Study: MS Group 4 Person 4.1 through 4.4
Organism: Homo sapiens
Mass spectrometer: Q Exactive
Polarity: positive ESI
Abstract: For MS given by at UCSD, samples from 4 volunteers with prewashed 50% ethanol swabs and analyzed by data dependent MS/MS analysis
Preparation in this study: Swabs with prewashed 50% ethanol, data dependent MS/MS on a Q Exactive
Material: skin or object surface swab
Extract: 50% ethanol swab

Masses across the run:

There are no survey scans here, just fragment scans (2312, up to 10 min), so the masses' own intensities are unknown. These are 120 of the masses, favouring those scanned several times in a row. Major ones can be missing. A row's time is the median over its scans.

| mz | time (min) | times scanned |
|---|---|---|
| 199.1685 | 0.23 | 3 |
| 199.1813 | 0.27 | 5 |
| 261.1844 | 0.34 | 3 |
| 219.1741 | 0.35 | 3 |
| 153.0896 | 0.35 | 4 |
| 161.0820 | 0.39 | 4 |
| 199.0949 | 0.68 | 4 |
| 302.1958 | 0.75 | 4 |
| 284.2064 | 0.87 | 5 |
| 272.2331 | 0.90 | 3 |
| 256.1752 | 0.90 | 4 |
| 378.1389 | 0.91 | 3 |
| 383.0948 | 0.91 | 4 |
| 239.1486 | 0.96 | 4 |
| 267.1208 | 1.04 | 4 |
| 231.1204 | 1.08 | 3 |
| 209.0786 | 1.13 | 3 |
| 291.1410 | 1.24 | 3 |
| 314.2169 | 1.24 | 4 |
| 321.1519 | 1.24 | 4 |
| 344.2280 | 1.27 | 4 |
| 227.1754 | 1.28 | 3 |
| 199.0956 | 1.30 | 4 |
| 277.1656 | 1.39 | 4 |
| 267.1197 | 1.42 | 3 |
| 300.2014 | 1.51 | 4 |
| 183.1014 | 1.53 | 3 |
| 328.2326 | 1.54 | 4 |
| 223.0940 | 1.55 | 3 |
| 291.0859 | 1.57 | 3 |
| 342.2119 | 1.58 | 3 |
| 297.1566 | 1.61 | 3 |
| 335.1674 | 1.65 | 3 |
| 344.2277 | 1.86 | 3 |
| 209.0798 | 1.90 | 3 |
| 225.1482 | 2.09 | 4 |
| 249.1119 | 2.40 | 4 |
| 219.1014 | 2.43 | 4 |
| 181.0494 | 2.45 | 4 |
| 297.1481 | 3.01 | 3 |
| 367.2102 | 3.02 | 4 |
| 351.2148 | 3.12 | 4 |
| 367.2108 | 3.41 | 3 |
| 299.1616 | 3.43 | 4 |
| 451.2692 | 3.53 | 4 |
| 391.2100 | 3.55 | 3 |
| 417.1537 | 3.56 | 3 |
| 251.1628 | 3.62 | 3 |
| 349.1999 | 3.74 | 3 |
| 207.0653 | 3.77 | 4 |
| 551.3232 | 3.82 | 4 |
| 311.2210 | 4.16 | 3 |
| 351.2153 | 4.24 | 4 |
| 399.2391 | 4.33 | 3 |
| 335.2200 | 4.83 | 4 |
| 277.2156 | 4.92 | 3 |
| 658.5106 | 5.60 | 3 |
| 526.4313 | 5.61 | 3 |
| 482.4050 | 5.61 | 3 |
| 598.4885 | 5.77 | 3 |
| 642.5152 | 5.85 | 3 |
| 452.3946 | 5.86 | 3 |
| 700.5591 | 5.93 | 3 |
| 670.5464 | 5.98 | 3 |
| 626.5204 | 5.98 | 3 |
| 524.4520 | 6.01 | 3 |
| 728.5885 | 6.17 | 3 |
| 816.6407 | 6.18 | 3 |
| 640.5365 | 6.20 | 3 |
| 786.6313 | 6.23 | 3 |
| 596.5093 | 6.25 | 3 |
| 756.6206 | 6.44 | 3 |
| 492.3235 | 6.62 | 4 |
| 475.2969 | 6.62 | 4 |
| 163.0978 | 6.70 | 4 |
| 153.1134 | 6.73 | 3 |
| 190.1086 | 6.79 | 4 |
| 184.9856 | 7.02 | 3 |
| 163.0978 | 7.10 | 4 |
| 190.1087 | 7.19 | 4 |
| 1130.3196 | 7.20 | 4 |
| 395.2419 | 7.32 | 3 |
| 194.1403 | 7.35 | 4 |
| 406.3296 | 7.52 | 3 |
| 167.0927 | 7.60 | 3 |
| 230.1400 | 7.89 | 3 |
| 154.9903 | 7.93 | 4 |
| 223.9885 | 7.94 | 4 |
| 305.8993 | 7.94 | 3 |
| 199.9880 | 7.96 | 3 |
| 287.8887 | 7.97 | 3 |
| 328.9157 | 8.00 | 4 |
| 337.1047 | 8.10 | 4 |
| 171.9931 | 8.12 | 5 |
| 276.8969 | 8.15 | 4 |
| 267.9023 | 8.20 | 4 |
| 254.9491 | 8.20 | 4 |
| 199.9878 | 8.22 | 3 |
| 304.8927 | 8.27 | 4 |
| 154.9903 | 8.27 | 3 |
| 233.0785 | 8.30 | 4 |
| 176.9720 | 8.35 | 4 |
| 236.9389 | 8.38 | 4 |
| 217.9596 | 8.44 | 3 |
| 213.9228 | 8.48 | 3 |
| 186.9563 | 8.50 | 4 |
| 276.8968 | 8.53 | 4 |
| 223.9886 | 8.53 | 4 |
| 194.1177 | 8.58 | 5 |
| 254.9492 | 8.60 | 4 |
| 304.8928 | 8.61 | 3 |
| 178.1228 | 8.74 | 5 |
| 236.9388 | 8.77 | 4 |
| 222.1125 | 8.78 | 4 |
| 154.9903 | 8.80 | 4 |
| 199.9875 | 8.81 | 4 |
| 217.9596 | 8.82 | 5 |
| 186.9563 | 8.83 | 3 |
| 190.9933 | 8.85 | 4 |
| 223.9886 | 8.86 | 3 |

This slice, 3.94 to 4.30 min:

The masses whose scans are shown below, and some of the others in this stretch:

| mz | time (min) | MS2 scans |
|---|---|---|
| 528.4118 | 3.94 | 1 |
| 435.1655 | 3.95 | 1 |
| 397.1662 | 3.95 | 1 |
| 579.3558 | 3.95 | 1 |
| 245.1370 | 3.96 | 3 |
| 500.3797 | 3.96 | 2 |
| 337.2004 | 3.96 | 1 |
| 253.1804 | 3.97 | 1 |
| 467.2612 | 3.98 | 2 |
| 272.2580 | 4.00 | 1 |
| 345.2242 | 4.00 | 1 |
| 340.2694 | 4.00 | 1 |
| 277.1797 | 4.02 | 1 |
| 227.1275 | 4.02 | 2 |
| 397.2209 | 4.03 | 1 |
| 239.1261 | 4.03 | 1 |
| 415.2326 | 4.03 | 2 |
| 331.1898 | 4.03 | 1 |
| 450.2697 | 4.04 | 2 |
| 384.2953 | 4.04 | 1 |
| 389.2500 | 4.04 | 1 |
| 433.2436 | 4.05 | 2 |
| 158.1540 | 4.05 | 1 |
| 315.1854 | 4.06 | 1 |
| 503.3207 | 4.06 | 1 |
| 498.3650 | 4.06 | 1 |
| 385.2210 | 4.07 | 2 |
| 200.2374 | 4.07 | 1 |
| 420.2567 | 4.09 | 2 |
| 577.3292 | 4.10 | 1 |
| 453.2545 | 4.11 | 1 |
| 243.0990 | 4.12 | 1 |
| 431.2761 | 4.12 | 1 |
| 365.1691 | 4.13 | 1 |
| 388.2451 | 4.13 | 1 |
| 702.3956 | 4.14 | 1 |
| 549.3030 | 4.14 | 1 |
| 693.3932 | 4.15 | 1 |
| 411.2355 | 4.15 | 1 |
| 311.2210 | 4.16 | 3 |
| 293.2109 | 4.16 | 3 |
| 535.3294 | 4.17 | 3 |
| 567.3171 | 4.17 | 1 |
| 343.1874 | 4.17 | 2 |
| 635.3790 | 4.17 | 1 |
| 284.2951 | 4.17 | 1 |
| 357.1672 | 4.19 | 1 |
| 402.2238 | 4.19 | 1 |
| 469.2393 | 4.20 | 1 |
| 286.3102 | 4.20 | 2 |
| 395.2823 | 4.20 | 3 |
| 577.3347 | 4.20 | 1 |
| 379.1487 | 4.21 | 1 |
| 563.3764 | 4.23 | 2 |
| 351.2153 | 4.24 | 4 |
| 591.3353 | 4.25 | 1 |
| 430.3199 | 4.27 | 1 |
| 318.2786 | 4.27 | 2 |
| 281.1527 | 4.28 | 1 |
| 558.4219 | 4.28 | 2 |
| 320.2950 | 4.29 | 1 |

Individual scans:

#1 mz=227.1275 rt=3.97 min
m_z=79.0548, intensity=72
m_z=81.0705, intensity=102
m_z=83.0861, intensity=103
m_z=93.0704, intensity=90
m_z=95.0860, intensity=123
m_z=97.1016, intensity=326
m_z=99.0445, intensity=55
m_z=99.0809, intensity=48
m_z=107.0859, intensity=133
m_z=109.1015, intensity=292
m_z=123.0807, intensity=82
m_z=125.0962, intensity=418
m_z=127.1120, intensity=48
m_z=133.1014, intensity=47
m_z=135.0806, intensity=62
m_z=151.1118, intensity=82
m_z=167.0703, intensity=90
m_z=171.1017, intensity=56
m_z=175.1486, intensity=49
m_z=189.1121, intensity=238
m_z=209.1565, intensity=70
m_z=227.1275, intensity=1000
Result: The ion is C12H19O4+. Possibly formed in the source.
Peak formulas, by exact mass: m/z 79.0548 C6H7+ | m/z 81.0705 C6H9+ | m/z 83.0861 C6H11+ | m/z 93.0704 C7H9+ | m/z 95.0860 C7H11+ | m/z 97.1016 C7H13+ | m/z 99.0445 C5H7O2+ | m/z 99.0809 C6H11O+ | m/z 107.0859 C8H11+ | m/z 109.1015 C8H13+ | m/z 123.0807 C8H11O+ | m/z 125.0962 C8H13O+ | m/z 127.1120 C8H15O+ | m/z 135.0806 C9H11O+ loss of C3H8O3 | m/z 151.1118 C10H15O+ loss of C2H4O3 | m/z 167.0703 C9H11O3+ loss of C3H8O | m/z 171.1017 C9H15O3+ loss of C3H4O | m/z 189.1121 C9H17O4+ loss of C3H2 | m/z 227.1275 C12H19O4+ (precursor)

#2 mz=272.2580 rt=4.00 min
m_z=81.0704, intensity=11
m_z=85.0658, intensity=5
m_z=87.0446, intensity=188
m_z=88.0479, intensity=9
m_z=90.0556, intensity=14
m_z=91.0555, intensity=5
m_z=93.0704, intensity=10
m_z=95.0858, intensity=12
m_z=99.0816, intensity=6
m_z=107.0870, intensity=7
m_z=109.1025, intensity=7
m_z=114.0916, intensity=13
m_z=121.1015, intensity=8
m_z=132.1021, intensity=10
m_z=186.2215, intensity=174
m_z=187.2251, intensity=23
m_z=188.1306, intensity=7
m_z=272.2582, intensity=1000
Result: [M]+ of C16H34NO2; probably 3-carboxypropyl-decyl-dimethylazanium, CCCCCCCCCC[N+](C)(C)CCCC(=O)O or a near isomer. Class: Fatty Acyls.
Peak formulas, by exact mass: m/z 81.0704 C6H9+ | m/z 87.0446 C4H7O2+ | m/z 90.0556 C3H8NO2+ | m/z 93.0704 C7H9+ | m/z 95.0858 C7H11+ | m/z 114.0916 C6H12NO+ | m/z 121.1015 C9H13+ | m/z 132.1021 C6H14NO2+ | m/z 186.2215 C12H28N+ loss of C4H6O2 | m/z 272.2582 C16H34NO2+ (precursor)

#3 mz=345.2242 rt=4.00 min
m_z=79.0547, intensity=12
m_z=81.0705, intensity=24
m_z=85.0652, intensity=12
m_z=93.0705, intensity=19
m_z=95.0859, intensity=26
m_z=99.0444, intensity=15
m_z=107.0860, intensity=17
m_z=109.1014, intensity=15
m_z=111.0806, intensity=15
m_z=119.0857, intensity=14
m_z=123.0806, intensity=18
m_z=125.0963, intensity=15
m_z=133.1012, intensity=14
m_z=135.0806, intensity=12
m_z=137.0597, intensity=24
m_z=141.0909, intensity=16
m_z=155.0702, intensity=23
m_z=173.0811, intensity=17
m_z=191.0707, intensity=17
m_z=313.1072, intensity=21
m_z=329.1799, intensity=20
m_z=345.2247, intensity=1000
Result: Likely formula C16H34O6 ([M+Na]+, ion C16H34NaO6+). Class: Organooxygen compounds. This ion alone may not settle the call.
Peak formulas, by exact mass: m/z 79.0547 C6H7+ | m/z 81.0705 C6H9+ | m/z 85.0652 C5H9O+ | m/z 93.0705 C7H9+ | m/z 95.0859 C7H11+ | m/z 99.0444 C5H7O2+ | m/z 107.0860 C8H11+ | m/z 109.1014 C8H13+ | m/z 111.0806 C7H11O+ | m/z 119.0857 C9H11+ | m/z 123.0806 C8H11O+ | m/z 125.0963 C8H13O+ | m/z 135.0806 C9H11O+ | m/z 137.0597 C8H9O2+ | m/z 141.0909 C8H13O2+ | m/z 155.0702 C8H11O3+ | m/z 173.0811 C8H13O4+ | m/z 345.2247 C16H34NaO6+ (precursor)

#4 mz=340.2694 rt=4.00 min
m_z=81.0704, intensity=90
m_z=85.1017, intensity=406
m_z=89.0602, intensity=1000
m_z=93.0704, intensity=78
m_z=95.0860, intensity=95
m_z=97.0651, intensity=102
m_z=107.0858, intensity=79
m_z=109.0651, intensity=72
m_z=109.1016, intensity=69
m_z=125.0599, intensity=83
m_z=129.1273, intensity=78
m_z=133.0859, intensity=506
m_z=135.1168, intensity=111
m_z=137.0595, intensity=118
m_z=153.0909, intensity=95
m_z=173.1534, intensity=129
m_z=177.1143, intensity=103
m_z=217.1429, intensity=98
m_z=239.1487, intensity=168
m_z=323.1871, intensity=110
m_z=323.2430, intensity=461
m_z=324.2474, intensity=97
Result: Elutes with scan 3, and the two masses fit one molecule, C16H34O6, as [M+Na]+ there and [M+NH4]+ here. The ion is then C16H38NO6+.
Peak formulas, by exact mass: m/z 81.0704 C6H9+ | m/z 85.1017 C6H13+ | m/z 89.0602 C4H9O2+ | m/z 93.0704 C7H9+ | m/z 95.0860 C7H11+ | m/z 97.0651 C6H9O+ | m/z 107.0858 C8H11+ | m/z 109.0651 C7H9O+ | m/z 109.1016 C8H13+ | m/z 125.0599 C7H9O2+ | m/z 129.1273 C8H17O+ | m/z 135.1168 C10H15+ | m/z 137.0595 C8H9O2+ | m/z 153.0909 C9H13O2+ | m/z 173.1534 C10H21O2+ | m/z 239.1487 C10H23O6+ | m/z 323.2430 C16H35O6+ loss of NH3

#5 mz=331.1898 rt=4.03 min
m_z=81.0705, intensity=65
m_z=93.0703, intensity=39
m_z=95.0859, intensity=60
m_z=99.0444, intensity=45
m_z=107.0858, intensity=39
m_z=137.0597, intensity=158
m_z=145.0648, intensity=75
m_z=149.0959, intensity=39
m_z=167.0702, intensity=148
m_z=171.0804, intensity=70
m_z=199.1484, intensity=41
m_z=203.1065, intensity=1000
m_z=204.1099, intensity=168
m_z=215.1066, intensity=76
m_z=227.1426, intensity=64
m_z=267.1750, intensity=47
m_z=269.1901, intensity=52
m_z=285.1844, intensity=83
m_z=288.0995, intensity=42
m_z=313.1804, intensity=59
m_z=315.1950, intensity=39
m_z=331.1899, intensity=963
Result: The ion is C20H27O4+.
Peak formulas, by exact mass: m/z 81.0705 C6H9+ | m/z 95.0859 C7H11+ | m/z 99.0444 C5H7O2+ | m/z 137.0597 C8H9O2+ | m/z 145.0648 C10H9O+ | m/z 167.0702 C9H11O3+ | m/z 171.0804 C12H11O+ | m/z 199.1484 C15H19+ | m/z 203.1065 C13H15O2+ | m/z 215.1066 C14H15O2+ | m/z 227.1426 C16H19O+ | m/z 267.1750 C19H23O+ loss of CH2O2 + H2O | m/z 269.1901 C19H25O+ loss of CH2O3 | m/z 285.1844 C19H25O2+ loss of CH2O2 | m/z 313.1804 C20H25O3+ loss of H2O | m/z 331.1899 C20H27O4+ (precursor)

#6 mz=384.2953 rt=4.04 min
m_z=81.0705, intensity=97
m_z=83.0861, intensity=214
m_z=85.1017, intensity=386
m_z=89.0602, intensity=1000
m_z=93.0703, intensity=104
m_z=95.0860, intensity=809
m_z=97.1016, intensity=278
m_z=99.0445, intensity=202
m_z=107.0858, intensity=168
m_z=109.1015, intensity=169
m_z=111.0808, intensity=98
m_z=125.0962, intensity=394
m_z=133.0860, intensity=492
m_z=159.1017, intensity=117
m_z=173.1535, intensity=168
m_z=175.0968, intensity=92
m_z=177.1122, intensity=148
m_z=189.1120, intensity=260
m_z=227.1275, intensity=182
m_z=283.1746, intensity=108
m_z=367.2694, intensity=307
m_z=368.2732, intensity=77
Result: Likely formula C18H38O7 ([M+NH4]+, ion C18H42NO7+). Class: Organooxygen compounds.
Peak formulas, by exact mass: m/z 81.0705 C6H9+ | m/z 83.0861 C6H11+ | m/z 85.1017 C6H13+ | m/z 89.0602 C4H9O2+ | m/z 93.0703 C7H9+ | m/z 95.0860 C7H11+ | m/z 97.1016 C7H13+ | m/z 99.0445 C5H7O2+ | m/z 107.0858 C8H11+ | m/z 109.1015 C8H13+ | m/z 111.0808 C7H11O+ | m/z 125.0962 C8H13O+ | m/z 159.1017 C8H15O3+ | m/z 173.1535 C10H21O2+ | m/z 175.0968 C8H15O4+ | m/z 177.1122 C8H17O4+ | m/z 189.1120 C9H17O4+ | m/z 283.1746 C12H27O7+ | m/z 367.2694 C18H39O7+ loss of NH3
Candidates for C18H38O7 [M+NH4]+, with the chance of each: CCC(C)CCOCCOCCOCCOCCOCCOCCO: 14% | CCCCCCOCCOCCOCCOCCOCCOCCO: 5% | CC(C)CCCOCCOCCOCCOCCOCCOCCO (in silico): 3% | not listed: 78%

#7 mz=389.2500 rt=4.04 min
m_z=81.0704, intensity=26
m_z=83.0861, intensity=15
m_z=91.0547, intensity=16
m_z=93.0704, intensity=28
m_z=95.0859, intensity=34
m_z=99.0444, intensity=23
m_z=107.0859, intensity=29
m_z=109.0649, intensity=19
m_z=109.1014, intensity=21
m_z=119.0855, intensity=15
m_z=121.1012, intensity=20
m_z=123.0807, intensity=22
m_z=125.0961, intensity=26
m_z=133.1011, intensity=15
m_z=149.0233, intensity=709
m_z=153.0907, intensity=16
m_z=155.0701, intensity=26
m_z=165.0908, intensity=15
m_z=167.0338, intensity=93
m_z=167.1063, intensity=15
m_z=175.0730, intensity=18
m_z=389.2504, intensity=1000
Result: Comes out with scan 6, and the two masses fit one molecule, C18H38O7, as [M+NH4]+ there and [M+Na]+ here. So this ion is probably C18H38NaO7+.

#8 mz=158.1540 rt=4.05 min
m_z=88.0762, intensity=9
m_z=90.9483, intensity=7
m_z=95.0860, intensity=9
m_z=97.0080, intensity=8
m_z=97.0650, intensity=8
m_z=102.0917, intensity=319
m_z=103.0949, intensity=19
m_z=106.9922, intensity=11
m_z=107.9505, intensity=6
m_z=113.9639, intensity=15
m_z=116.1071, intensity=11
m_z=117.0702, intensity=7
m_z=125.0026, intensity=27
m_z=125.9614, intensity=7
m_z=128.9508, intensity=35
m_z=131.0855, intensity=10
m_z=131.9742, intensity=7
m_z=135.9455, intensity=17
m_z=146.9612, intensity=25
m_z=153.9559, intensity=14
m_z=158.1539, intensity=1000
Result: Likely formula C9H19NO ([M+H]+, ion C9H20NO+).
Peak formulas, by exact mass: m/z 102.0917 C5H12NO+ loss of C4H8 | m/z 158.1539 C9H20NO+ (precursor)

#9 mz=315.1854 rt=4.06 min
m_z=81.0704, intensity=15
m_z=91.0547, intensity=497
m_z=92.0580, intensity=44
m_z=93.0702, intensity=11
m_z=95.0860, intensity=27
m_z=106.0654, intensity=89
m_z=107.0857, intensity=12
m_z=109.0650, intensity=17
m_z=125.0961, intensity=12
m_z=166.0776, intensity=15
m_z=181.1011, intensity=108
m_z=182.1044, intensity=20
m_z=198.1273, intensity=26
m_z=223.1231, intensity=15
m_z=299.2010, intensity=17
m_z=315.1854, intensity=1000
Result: Likely formula C22H22N2 ([M+H]+, ion C22H23N2+). Class: Benzene and substituted derivatives.
Peak formulas, by exact mass: m/z 91.0547 C7H7+ | m/z 95.0860 C7H11+ | m/z 106.0654 C7H8N+ | m/z 181.1011 C14H13+ | m/z 198.1273 C14H16N+ | m/z 315.1854 C22H23N2+ (precursor)
Candidates for C22H22N2 [M+H]+, with the chance of each: N,N,N'-tribenzylmethanimidamide, C(=NCc1ccccc1)N(Cc1ccccc1)Cc1ccccc1: 28% | N=C(Cc1ccccc1)N(Cc1ccccc1)Cc1ccccc1 (in silico): 12% | not listed: 60%

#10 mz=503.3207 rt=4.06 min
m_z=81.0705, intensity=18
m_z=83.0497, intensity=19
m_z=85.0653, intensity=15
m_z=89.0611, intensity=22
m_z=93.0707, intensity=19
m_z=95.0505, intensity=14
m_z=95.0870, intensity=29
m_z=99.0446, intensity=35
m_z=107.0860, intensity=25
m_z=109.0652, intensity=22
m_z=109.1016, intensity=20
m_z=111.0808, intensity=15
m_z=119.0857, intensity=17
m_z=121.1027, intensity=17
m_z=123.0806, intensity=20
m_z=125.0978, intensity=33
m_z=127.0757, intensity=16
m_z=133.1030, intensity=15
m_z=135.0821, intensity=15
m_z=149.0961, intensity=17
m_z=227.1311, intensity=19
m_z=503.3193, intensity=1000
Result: Tentative composition C24H48NaO9+. This ion alone may not settle the call.

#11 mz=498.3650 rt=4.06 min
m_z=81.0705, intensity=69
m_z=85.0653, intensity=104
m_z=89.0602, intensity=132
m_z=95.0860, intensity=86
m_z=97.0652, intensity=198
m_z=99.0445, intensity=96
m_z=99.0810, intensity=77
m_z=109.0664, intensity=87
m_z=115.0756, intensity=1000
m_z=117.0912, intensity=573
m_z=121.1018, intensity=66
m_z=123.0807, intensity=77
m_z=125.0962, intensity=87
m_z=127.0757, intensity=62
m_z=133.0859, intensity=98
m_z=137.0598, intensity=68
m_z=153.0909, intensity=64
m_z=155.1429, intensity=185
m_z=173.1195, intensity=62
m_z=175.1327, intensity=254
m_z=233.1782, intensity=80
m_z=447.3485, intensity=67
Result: Likely formula C24H48O9 ([M+NH4]+, ion C24H52NO9+).
Peak formulas, by exact mass: m/z 81.0705 C6H9+ | m/z 85.0653 C5H9O+ | m/z 89.0602 C4H9O2+ | m/z 95.0860 C7H11+ | m/z 97.0652 C6H9O+ | m/z 99.0445 C5H7O2+ | m/z 99.0810 C6H11O+ | m/z 115.0756 C6H11O2+ | m/z 117.0912 C6H13O2+ | m/z 121.1018 C9H13+ | m/z 123.0807 C8H11O+ | m/z 125.0962 C8H13O+ | m/z 127.0757 C7H11O2+ | m/z 137.0598 C8H9O2+ | m/z 153.0909 C9H13O2+ | m/z 155.1429 C10H19O+ | m/z 175.1327 C9H19O3+

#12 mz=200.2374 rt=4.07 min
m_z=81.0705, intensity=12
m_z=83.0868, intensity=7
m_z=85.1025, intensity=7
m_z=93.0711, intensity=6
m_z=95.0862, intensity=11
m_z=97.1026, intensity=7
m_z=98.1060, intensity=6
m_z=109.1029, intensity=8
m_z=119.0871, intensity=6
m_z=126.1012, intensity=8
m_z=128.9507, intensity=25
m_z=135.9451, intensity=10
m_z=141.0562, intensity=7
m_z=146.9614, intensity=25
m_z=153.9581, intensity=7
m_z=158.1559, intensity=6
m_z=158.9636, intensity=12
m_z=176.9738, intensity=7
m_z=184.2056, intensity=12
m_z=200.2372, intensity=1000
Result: Tentative composition C13H30N+. The call may need more than this one scan.

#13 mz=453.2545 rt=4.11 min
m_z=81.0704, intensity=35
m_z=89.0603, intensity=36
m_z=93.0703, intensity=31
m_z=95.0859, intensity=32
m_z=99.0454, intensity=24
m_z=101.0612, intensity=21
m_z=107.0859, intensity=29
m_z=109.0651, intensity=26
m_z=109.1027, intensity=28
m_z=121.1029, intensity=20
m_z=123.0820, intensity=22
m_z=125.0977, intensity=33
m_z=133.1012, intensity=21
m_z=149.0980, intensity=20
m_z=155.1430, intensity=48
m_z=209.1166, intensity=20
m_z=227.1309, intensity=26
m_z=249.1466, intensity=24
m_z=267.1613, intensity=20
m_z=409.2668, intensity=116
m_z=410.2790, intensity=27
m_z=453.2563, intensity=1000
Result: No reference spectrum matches. No confident formula. Low-mass fragments fit 155.1430 C10H19O+, 109.0651 C7H9O+, 107.0859 C8H11+, 95.0859 C7H11+, 93.0703 C7H9+, 89.0603 C4H9O2+, 81.0704 C6H9+.

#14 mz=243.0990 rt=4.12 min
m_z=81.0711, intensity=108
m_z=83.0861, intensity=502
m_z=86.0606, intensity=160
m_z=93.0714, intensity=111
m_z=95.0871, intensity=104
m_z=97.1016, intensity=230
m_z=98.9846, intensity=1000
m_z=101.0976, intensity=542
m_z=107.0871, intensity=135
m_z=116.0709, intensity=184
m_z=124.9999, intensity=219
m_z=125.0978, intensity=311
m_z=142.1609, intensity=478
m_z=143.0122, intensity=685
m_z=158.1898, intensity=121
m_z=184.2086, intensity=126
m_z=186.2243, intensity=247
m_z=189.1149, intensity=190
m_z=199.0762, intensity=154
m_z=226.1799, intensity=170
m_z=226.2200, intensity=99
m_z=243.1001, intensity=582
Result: Tentative composition C13H16NaO3+. This ion alone may not settle the call.

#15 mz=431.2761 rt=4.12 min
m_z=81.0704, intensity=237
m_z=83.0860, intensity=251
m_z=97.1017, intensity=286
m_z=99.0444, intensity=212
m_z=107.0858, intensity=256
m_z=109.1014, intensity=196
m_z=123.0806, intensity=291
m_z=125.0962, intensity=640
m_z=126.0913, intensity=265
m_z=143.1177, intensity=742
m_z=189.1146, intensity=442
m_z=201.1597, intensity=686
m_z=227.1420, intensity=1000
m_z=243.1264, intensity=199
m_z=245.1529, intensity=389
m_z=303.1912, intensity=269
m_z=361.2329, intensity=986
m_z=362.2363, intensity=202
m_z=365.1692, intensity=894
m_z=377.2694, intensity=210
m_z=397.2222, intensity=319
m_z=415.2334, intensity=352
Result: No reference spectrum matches. No confident formula. Low-mass fragments fit 143.1177 C7H15N2O+, 126.0913 C7H12NO+, 125.0962 C8H13O+, 123.0806 C8H11O+, 109.1014 C8H13+, 107.0858 C8H11+, 99.0444 C5H7O2+, 97.1017 C7H13+, 83.0860 C6H11+, 81.0704 C6H9+.

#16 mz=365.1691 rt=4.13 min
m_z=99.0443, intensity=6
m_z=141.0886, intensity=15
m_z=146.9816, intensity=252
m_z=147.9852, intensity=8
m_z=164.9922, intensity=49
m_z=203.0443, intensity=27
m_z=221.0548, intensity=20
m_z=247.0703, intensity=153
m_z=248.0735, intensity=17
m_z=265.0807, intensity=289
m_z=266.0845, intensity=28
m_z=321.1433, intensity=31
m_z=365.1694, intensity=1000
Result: Likely bis(2-butoxyethyl) 2-hydroxyethyl phosphate, CCCCOCCOP(=O)(OCCO)OCCOCCCC (C14H31O7P, [M+Na]+). Class: Organic phosphoric acids and derivatives.
Peak formulas, by exact mass: m/z 141.0886 C6H14NaO2+ | m/z 146.9816 C2H5NaO4P+ | m/z 164.9922 C2H7NaO5P+ | m/z 203.0443 C6H13NaO4P+ | m/z 221.0548 C6H15NaO5P+ | m/z 247.0703 C8H17NaO5P+ | m/z 265.0807 C8H19NaO6P+ | m/z 321.1433 C12H27NaO6P+ loss of C2H4O | m/z 365.1694 C14H31NaO7P+ (precursor)
Candidates for C14H31O7P [M+Na]+, with the chance of each: bis(2-butoxyethyl) 2-hydroxyethyl phosphate, CCCCOCCOP(=O)(OCCO)OCCOCCCC: 74% | not listed: 26%

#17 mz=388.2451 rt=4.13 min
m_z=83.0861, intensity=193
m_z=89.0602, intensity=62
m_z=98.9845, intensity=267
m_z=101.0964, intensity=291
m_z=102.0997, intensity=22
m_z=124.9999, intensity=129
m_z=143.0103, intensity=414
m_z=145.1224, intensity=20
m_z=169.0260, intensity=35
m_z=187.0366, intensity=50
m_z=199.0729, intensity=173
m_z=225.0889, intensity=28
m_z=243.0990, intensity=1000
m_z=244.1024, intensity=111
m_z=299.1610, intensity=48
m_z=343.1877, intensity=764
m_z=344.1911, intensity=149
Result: Likely formula C16H35O7P ([M+NH4]+, ion C16H39NO7P+). Class: Organic phosphoric acids and derivatives.
Peak formulas, by exact mass: m/z 83.0861 C6H11+ | m/z 89.0602 C4H9O2+ | m/z 98.9845 H4O4P+ | m/z 101.0964 C6H13O+ | m/z 124.9999 C2H6O4P+ | m/z 143.0103 C2H8O5P+ | m/z 187.0366 C4H12O6P+ | m/z 199.0729 C6H16O5P+ | m/z 243.0990 C8H20O6P+ | m/z 299.1610 C12H28O6P+ loss of C4H11NO | m/z 343.1877 C14H32O7P+ loss of C2H7N
Candidates for C16H35O7P [M+NH4]+, with the chance of each: CCCCOCCOP(=O)(OCCOCC)OCCOCCCC (in silico): 10% | not listed: 90%

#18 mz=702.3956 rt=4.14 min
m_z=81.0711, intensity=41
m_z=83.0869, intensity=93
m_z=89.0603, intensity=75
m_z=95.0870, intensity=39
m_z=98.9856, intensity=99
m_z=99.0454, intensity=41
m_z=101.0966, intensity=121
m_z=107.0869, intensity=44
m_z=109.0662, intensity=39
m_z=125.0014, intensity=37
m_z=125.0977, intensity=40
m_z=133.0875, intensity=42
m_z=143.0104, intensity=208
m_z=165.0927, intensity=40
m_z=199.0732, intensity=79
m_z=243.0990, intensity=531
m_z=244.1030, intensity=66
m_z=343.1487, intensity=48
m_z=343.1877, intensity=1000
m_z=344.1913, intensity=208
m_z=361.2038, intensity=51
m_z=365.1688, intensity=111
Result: Tentative composition C28H66NO14P2+. This ion alone may not settle the call.
Peak formulas, by exact mass: m/z 89.0603 C4H9O2+ | m/z 101.0966 C6H13O+ | m/z 143.0104 C2H8O5P+ | m/z 199.0732 C6H16O5P+ | m/z 243.0990 C8H20O6P+ | m/z 343.1877 C14H32O7P+

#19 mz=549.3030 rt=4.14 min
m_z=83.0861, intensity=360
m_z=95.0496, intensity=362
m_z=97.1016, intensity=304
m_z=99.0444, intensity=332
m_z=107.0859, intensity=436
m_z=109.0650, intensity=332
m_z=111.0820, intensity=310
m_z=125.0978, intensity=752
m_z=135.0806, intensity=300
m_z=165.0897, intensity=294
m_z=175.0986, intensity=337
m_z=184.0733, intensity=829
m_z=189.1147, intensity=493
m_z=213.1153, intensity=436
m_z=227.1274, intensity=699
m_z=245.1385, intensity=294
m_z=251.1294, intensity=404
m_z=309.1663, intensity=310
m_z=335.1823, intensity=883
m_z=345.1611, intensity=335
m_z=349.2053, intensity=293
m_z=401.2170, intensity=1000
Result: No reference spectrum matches. No confident formula. Low-mass fragments fit 135.0806 C9H11O+, 109.0650 C7H9O+, 107.0859 C8H11+, 99.0444 C5H7O2+, 97.1016 C7H13+, 95.0496 C6H7O+, 83.0861 C6H11+.

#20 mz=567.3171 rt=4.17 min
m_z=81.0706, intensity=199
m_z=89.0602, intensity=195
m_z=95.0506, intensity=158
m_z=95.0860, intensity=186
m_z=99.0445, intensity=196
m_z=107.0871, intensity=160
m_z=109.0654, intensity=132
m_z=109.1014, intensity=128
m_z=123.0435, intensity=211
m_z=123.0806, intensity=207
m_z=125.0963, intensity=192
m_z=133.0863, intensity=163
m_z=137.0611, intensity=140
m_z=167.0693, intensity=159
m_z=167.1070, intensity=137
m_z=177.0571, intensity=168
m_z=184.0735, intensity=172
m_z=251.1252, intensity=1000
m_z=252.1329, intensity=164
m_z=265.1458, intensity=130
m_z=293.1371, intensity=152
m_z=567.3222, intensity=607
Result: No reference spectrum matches. No confident formula. Low-mass fragments fit 167.1070 C10H15O2+, 125.0963 C8H13O+, 123.0806 C8H11O+, 109.1014 C8H13+, 109.0654 C7H9O+, 99.0445 C5H7O2+, 95.0860 C7H11+, 89.0602 C4H9O2+, 81.0706 C6H9+.

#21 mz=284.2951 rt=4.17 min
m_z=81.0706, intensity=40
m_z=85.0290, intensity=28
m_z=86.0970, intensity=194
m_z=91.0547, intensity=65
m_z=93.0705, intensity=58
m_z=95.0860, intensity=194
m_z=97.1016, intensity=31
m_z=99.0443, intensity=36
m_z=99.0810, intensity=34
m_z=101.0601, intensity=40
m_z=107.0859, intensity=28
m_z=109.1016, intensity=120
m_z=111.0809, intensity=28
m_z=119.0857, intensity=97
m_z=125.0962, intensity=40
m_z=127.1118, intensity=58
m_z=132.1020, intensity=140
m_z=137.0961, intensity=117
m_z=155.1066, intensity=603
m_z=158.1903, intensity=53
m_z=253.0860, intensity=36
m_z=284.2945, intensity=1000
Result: Tentative composition C18H38NO+. A better scan would help confirm this.

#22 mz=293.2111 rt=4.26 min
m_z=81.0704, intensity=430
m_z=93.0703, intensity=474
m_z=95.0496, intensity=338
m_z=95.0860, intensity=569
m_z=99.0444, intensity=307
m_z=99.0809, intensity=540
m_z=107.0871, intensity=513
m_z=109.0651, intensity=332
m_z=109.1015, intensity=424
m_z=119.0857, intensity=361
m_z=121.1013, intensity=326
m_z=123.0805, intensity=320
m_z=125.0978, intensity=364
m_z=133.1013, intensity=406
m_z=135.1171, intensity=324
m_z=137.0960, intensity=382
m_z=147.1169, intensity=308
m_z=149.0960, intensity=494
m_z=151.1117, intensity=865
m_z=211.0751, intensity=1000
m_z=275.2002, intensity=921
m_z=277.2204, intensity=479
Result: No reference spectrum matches. No confident formula. Neutral losses: H2O to 275.2002. Low-mass fragments fit 151.1117 C10H15O+, 149.0960 C10H13O+, 147.1169 C11H15+, 137.0960 C9H13O+, 135.1171 C10H15+, 123.0805 C8H11O+, 121.1013 C9H13+, 119.0857 C9H11+, 109.1015 C8H13+, 109.0651 C7H9O+, 99.0809 C6H11O+, 99.0444 C5H7O2+, 95.0860 C7H11+, 95.0496 C6H7O+, 93.0703 C7H9+, 81.0704 C6H9+.

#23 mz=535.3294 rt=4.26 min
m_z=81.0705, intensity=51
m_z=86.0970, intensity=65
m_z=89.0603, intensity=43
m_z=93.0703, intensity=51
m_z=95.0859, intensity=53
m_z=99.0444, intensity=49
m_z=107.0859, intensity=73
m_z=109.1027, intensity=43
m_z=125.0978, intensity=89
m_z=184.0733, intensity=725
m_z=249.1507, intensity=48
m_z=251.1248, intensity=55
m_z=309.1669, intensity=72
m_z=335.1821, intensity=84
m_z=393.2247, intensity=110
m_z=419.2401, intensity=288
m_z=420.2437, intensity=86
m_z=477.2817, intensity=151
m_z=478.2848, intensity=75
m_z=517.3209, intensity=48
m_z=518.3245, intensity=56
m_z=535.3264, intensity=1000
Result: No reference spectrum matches. No confident formula. Low-mass fragments fit 107.0859 C8H11+, 99.0444 C5H7O2+, 95.0859 C7H11+, 93.0703 C7H9+, 89.0603 C4H9O2+, 86.0970 C5H12N+, 81.0705 C6H9+.

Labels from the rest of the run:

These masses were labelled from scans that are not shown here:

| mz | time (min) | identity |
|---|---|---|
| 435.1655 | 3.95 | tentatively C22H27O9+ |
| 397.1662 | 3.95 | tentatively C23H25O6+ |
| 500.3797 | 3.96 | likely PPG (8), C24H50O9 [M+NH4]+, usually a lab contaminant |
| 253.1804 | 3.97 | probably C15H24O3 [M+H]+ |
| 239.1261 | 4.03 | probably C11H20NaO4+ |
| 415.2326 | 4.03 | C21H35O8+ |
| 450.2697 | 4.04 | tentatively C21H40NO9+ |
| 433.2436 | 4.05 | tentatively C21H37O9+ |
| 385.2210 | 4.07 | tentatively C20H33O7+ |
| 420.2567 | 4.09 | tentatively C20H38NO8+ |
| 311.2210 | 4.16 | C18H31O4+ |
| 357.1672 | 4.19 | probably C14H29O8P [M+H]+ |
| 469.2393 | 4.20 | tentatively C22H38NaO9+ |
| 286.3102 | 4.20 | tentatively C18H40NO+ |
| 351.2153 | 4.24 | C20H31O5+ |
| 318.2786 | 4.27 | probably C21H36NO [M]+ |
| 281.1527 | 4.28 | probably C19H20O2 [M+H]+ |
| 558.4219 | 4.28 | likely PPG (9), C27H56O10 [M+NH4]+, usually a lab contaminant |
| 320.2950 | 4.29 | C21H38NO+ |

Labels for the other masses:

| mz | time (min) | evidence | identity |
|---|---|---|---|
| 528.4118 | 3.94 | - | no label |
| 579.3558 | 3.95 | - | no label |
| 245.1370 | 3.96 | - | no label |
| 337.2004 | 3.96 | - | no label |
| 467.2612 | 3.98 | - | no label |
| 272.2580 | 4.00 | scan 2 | likely 3-carboxypropyl-decyl-dimethylazanium or an isomer, C16H34NO2 [M]+, usually a lab contaminant |
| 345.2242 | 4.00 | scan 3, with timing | probably [M+Na]+ of the molecule that gives 340.2694 (C16H34O6) |
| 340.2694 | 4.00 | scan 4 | probably C16H34O6 [M+NH4]+ |
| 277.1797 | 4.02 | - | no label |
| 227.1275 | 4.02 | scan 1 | C12H19O4+ |
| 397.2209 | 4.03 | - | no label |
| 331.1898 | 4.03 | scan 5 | C20H27O4+ |
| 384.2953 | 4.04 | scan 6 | probably C18H38O7 [M+NH4]+ |
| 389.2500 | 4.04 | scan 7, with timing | probably [M+Na]+ of the molecule that gives 384.2953 (C18H38O7) |
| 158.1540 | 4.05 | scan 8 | probably C9H19NO [M+H]+ |
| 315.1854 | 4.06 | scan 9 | probably C22H22N2 [M+H]+ |
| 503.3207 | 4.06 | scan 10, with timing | probably [M+Na]+ of the molecule that gives 498.3650 (C24H48O9) |
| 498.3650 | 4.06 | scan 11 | probably C24H48O9 [M+NH4]+ |
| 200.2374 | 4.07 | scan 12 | tentatively C13H30N+ |
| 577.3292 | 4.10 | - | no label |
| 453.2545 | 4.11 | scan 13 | no label |
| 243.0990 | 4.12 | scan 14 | tentatively C13H16NaO3+ |
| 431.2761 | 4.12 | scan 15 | no label |
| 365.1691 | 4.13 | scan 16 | likely bis(2-butoxyethyl) 2-hydroxyethyl phosphate, C14H31O7P [M+Na]+, usually a lab contaminant |
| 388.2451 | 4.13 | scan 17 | probably C16H35O7P [M+NH4]+ |
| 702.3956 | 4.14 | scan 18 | tentatively C28H66NO14P2+ |
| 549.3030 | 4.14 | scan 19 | no label |
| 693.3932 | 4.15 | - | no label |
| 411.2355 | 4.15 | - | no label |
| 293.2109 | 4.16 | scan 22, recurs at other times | no label (perhaps background, or a peak's tail) |
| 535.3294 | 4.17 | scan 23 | no label |
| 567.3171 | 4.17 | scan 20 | no label |
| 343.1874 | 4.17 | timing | probably [M+H]+ of the molecule that gives 365.1691 (likely bis(2-butoxyethyl) 2-hydroxyethyl phosphate), usually a lab contaminant |
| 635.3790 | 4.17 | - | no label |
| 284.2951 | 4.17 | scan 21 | tentatively C18H38NO+ |
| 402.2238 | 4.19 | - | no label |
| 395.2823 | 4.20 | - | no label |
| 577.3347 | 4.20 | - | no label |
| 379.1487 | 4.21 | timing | probably [M+Na]+ of the molecule that gives 357.1672 (C14H29O8P) |
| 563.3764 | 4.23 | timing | probably [M+Na]+ of the molecule that gives 558.4219 (likely PPG (9)), usually a lab contaminant |
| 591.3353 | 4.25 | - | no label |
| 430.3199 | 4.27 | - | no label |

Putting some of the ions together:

- At 4.00 min, 2 masses probably come from one molecule, C16H34O6: 340.2694 [M+NH4]+ and 345.2242 [M+Na]+.
- At 4.04 min, 2 masses probably come from one molecule, C18H38O7: 384.2953 [M+NH4]+ and 389.2500 [M+Na]+.
- At 4.06 min, 2 masses probably come from one molecule, C24H48O9: 498.3650 [M+NH4]+ and 503.3207 [M+Na]+.
- At 4.13 min, 2 masses probably come from one molecule, likely bis(2-butoxyethyl) 2-hydroxyethyl phosphate (C14H31O7P), usually a lab contaminant: 365.1691 [M+Na]+ and 343.1874 [M+H]+.
- At 4.19 min, 2 masses probably come from one molecule, C14H29O8P: 357.1672 [M+H]+ and 379.1487 [M+Na]+.
- At 4.28 min, 2 masses probably come from one molecule, likely PPG (9) (C27H56O10), usually a lab contaminant: 558.4219 [M+NH4]+ and 563.3764 [M+Na]+.